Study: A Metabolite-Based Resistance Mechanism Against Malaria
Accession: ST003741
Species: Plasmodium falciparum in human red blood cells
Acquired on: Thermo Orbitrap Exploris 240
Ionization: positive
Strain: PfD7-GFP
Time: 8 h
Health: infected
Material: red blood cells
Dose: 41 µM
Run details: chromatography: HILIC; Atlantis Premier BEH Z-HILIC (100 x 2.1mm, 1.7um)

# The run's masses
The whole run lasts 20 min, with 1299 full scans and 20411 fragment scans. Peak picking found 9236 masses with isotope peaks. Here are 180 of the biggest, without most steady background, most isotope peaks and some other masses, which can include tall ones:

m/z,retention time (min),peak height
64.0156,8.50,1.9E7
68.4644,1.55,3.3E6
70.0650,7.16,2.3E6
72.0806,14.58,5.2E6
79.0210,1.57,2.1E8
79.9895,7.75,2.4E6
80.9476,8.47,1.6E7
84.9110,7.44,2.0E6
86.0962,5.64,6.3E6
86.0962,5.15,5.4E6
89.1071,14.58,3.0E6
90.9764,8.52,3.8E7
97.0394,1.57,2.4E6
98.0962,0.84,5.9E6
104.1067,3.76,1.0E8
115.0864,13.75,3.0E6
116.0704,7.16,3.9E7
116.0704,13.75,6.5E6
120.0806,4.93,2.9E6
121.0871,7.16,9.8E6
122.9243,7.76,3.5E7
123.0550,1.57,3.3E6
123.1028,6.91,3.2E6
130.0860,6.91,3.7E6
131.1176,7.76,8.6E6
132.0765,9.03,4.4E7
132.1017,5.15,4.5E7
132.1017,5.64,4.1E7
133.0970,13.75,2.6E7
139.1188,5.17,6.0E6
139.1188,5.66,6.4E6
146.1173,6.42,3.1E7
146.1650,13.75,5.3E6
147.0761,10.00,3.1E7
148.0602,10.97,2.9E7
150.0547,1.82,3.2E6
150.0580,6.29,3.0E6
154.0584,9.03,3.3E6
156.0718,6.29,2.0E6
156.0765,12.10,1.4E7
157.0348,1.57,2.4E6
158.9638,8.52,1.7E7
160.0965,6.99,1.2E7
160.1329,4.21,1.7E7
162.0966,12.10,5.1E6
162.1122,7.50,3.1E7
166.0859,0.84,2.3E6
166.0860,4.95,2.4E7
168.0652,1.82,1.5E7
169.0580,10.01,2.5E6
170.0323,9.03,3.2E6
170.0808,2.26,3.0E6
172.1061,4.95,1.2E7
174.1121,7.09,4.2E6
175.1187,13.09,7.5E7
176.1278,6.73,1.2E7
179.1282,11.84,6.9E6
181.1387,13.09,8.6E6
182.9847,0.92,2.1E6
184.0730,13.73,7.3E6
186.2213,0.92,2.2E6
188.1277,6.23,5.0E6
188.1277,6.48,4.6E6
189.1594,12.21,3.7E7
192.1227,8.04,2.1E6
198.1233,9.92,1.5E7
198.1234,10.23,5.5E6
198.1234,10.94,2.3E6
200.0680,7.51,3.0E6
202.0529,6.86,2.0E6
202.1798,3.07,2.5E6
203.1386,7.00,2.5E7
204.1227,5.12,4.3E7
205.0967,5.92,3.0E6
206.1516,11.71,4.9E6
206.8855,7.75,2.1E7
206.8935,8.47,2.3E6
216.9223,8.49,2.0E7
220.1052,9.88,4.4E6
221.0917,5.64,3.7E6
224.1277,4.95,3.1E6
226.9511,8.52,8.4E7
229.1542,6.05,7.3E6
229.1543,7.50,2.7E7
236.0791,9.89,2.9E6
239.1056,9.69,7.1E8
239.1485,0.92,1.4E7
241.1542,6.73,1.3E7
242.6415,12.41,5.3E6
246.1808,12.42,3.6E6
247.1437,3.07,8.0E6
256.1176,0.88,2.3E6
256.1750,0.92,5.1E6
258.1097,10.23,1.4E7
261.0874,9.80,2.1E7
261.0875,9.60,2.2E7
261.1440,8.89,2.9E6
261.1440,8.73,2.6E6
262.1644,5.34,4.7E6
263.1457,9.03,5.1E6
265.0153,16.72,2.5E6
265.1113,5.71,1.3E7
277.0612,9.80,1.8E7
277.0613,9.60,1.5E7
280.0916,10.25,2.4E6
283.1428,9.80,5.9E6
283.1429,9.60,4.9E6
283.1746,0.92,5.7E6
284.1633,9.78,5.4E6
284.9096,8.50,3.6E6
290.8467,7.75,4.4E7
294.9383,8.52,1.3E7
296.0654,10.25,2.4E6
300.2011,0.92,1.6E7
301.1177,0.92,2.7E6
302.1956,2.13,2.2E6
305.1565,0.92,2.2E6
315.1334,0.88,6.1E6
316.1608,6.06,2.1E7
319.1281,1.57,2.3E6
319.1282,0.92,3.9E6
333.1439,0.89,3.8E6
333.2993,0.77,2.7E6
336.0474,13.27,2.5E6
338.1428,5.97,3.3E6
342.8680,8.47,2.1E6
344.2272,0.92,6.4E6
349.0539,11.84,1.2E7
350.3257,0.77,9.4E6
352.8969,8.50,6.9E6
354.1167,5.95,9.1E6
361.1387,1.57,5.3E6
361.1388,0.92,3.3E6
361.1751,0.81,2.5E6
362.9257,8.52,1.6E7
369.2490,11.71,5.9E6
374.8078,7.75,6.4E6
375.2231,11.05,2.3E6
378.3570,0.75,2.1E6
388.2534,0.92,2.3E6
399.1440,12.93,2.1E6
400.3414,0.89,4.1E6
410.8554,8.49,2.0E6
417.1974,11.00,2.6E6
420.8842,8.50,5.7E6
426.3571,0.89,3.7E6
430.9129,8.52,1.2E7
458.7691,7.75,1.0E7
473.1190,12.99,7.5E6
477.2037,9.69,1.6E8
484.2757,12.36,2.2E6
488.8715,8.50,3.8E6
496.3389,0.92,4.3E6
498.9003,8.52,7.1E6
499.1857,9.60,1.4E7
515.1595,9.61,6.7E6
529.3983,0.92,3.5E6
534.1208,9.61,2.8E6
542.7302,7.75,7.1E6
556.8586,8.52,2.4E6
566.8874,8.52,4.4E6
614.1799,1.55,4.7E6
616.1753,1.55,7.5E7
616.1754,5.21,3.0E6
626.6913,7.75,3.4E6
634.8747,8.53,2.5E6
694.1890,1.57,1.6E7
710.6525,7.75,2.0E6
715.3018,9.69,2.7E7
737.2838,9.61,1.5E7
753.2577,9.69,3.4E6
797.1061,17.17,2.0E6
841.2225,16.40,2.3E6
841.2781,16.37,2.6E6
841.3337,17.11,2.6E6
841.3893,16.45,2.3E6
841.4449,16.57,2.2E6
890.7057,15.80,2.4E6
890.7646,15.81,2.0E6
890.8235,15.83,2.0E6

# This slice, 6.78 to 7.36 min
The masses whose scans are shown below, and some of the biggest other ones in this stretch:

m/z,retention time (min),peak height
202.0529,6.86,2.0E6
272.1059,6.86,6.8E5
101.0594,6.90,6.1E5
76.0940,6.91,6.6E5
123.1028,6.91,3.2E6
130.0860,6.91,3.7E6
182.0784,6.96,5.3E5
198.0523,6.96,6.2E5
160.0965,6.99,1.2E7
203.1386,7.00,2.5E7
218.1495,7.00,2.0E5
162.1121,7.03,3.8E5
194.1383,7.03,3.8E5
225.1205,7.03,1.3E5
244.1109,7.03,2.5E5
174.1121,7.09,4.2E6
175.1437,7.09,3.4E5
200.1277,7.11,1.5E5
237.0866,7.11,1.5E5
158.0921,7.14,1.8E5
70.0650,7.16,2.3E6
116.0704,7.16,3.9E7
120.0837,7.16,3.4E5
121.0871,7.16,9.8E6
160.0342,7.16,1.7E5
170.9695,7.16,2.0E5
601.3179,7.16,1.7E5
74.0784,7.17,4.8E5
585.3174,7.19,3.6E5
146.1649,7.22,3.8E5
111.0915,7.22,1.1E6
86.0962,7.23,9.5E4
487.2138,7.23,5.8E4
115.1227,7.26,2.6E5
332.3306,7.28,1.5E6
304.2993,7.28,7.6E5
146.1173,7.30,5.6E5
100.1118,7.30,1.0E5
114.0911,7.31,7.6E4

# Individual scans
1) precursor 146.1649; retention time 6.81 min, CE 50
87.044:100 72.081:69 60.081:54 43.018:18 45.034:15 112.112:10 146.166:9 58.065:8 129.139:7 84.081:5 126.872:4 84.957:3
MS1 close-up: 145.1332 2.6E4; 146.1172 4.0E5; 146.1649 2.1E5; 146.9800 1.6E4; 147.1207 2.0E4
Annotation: Ion formula C7H20N3+; adduct and structure open. The spectrum may be mixed.

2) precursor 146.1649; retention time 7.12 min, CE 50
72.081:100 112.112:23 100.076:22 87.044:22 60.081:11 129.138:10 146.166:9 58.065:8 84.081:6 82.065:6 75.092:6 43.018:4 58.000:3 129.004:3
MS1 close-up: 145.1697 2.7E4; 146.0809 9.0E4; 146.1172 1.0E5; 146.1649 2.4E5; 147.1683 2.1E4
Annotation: [M+H]+ of C7H19N3: spermidine, NCCCCNCCCN.
Assigned peaks:
m/z 58.065 C3H8N+
m/z 60.081 C3H10N+
m/z 72.081 C4H10N+ (piece *CCCCN)
m/z 75.092 C3H11N2+
m/z 129.138 C7H17N2+
m/z 146.166 C7H20N3+ precursor
Possible structures for C7H19N3 [M+H]+ (probability):
0.92 spermidine, NCCCCNCCCN
0.08 not listed

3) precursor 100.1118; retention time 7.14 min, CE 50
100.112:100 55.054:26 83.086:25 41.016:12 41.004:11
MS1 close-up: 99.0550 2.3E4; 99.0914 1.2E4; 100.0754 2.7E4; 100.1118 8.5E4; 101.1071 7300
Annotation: Ion formula C6H14N+; adduct and structure open.
Assigned peaks:
m/z 55.054 C4H7+
m/z 83.086 C6H11+
m/z 100.112 C6H14N+ precursor

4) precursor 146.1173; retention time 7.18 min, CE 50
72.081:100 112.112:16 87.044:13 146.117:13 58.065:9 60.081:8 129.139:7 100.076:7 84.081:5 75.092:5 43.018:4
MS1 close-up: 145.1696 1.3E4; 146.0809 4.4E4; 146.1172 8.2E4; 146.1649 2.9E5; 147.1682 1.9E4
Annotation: Ion formula C7H16NO2+; adduct and structure open. Class: Carboxylic acids and derivatives.
Assigned peaks:
m/z 58.065 C3H8N+
m/z 60.081 C3H10N+
m/z 72.081 C4H10N+
m/z 84.081 C5H10N+
m/z 87.044 C4H7O2+
m/z 100.076 C5H10NO+
m/z 146.117 C7H16NO2+ precursor

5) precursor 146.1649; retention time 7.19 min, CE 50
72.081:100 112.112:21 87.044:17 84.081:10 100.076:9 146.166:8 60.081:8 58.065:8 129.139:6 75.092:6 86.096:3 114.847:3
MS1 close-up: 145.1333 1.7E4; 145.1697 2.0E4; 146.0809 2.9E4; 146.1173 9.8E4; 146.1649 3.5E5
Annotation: [M+H]+, C7H19N3, NCCCCNCCCN, spermidine [level 2].
Assigned peaks:
m/z 58.065 C3H8N+
m/z 72.081 C4H10N+ (piece *CCCCN)
m/z 75.092 C3H11N2+
m/z 129.139 C7H17N2+
m/z 146.166 C7H20N3+ precursor

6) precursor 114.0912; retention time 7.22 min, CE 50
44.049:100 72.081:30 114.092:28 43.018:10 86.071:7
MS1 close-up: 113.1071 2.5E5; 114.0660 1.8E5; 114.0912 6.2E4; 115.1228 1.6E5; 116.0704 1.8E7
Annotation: Ion formula C6H12NO+; adduct and structure open.
Assigned peaks:
m/z 43.018 C2H3O+
m/z 44.049 C2H6N+
m/z 72.081 C4H10N+
m/z 114.092 C6H12NO+ precursor

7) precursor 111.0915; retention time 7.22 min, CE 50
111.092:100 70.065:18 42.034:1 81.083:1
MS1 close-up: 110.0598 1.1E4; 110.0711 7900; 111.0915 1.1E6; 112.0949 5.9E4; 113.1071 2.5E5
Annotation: Ion formula C6H11N2+; adduct and structure open.
Assigned peaks:
m/z 70.065 C4H8N+
m/z 111.092 C6H11N2+ precursor

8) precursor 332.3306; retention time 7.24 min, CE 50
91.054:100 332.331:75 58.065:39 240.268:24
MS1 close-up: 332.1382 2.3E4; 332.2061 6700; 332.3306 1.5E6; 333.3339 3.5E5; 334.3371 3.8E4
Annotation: Ion formula C23H42N+; adduct and structure open.
Assigned peaks:
m/z 58.065 C3H8N+
m/z 91.054 C7H7+
m/z 240.268 C16H34N+
m/z 332.331 C23H42N+ precursor

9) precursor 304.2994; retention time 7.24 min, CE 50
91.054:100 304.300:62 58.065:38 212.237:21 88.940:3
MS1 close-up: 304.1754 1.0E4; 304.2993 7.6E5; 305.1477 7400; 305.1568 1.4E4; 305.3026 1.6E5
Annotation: Benzododecinium, CCCCCCCCCCCC[N+](C)(C)Cc1ccccc1 or a close isomer (C21H38N, [M]+).
Assigned peaks:
m/z 58.065 C3H8N+
m/z 91.054 C7H7+
m/z 212.237 C14H30N+
m/z 304.300 C21H38N+ precursor

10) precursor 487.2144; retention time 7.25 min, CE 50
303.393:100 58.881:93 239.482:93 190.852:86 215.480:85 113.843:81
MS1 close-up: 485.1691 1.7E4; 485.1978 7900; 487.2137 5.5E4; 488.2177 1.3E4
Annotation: Best ion formula, uncertain: C20H35N6O4S2+. Another ion of the same compound would help confirm this. Much of the strong signal is not assigned to this ion.

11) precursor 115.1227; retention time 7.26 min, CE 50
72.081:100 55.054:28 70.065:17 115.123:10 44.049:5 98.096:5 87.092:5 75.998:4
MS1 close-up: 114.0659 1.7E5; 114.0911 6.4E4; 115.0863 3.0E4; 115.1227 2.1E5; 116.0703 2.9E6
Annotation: Ion C6H15N2+, likely [M+H]+ of C6H14N2; structure open.
Assigned peaks:
m/z 44.049 C2H6N+
m/z 55.054 C4H7+
m/z 70.065 C4H8N+
m/z 72.081 C4H10N+
m/z 87.092 C4H11N2+
m/z 98.096 C6H12N+
m/z 115.123 C6H15N2+ precursor
Possible structures for C6H14N2 [M+H]+ (probability):
0.05 2,4,5-trimethylimidazolidine, CC1NC(C)C(C)N1
0.04 2-methyl-1,3-diazepane, CC1NCCCCN1
0.04 N'-ethenylbutane-1,4-diamine, C=CNCCCCN
0.03 2-(aziridin-1-yl)-2-methylpropan-1-amine, CC(C)(CN)N1CC1
0.84 not listed

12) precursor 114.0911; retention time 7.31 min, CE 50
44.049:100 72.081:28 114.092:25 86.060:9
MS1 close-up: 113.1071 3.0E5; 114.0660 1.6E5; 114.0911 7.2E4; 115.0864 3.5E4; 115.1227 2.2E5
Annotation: Ion formula C6H12NO+; adduct and structure open.
Assigned peaks:
m/z 44.049 C2H6N+
m/z 72.081 C4H10N+
m/z 86.060 C4H8NO+
m/z 114.092 C6H12NO+ precursor

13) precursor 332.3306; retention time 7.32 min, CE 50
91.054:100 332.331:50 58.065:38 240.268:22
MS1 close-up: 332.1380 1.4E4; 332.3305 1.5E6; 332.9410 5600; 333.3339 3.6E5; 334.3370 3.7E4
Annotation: Ion formula C23H42N+; adduct and structure open.
Assigned peaks:
m/z 58.065 C3H8N+
m/z 91.054 C7H7+
m/z 240.268 C16H34N+
m/z 332.331 C23H42N+ precursor

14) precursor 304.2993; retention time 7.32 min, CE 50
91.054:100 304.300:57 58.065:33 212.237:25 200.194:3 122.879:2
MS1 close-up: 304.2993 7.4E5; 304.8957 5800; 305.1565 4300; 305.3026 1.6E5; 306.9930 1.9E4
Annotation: Ion formula C21H38N+; adduct and structure open. Class: Benzene and substituted derivatives.
Assigned peaks:
m/z 58.065 C3H8N+
m/z 91.054 C7H7+
m/z 212.237 C14H30N+
m/z 304.300 C21H38N+ precursor

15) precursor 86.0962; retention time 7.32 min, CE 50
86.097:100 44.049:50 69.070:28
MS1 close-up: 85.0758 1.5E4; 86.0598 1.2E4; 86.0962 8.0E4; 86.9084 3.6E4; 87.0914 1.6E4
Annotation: Ion formula C5H12N+; adduct and structure open. May be an in-source fragment.
Assigned peaks:
m/z 44.049 C2H6N+
m/z 69.070 C5H9+
m/z 86.097 C5H12N+ precursor

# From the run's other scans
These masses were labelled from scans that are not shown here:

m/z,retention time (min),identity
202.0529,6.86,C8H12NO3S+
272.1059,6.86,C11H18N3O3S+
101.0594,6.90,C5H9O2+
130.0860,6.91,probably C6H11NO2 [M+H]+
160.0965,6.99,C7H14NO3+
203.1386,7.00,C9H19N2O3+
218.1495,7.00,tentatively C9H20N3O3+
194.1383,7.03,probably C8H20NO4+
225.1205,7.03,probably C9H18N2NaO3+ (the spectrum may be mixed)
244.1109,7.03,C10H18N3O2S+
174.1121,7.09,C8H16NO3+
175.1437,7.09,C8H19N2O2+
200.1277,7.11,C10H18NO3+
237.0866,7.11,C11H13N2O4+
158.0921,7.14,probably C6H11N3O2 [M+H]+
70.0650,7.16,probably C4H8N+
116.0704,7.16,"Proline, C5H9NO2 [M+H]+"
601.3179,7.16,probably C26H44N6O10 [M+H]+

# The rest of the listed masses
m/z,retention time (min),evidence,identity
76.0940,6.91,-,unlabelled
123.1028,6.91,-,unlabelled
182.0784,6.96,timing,probably [M+Na]+ of the molecule that gives 160.0965 (C7H13NO3)
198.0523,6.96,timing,probably [M+K]+ of the molecule that gives 160.0965 (C7H13NO3)
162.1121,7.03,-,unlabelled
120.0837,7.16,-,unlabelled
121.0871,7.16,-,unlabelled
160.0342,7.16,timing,probably [M+2Na-H]+ of the molecule that gives 116.0704 (Proline)
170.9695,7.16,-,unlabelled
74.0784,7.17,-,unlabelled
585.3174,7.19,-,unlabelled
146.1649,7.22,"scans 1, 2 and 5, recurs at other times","spermidine, C7H19N3 [M+H]+ (perhaps background, or a peak's tail)"
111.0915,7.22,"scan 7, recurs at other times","C6H11N2+ (perhaps background, or a peak's tail)"
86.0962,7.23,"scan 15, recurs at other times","C5H12N+ (perhaps background, or a peak's tail)"
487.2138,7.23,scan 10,tentatively C20H35N6O4S2+ (the spectrum may be mixed)
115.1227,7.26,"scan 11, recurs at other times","probably C6H14N2 [M+H]+ (perhaps background, or a peak's tail)"
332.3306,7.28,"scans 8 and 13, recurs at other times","C23H42N+ (perhaps background, or a peak's tail)"
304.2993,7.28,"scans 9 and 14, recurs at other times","Benzododecinium or an isomer, C21H38N [M]+, usually a lab contaminant (perhaps background, or a peak's tail)"
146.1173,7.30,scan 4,C7H16NO2+
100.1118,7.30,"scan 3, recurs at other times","C6H14N+ (perhaps background, or a peak's tail)"
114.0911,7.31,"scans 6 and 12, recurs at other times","C6H12NO+ (perhaps background, or a peak's tail)"

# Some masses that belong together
- At 6.99 min, 3 masses probably come from one molecule, C7H13NO3: 160.0965 [M+H]+, 182.0784 [M+Na]+ and 198.0523 [M+K]+.
- At 7.16 min, 2 masses probably come from one molecule, Proline (C5H9NO2): 116.0704 [M+H]+ and 160.0342 [M+2Na-H]+.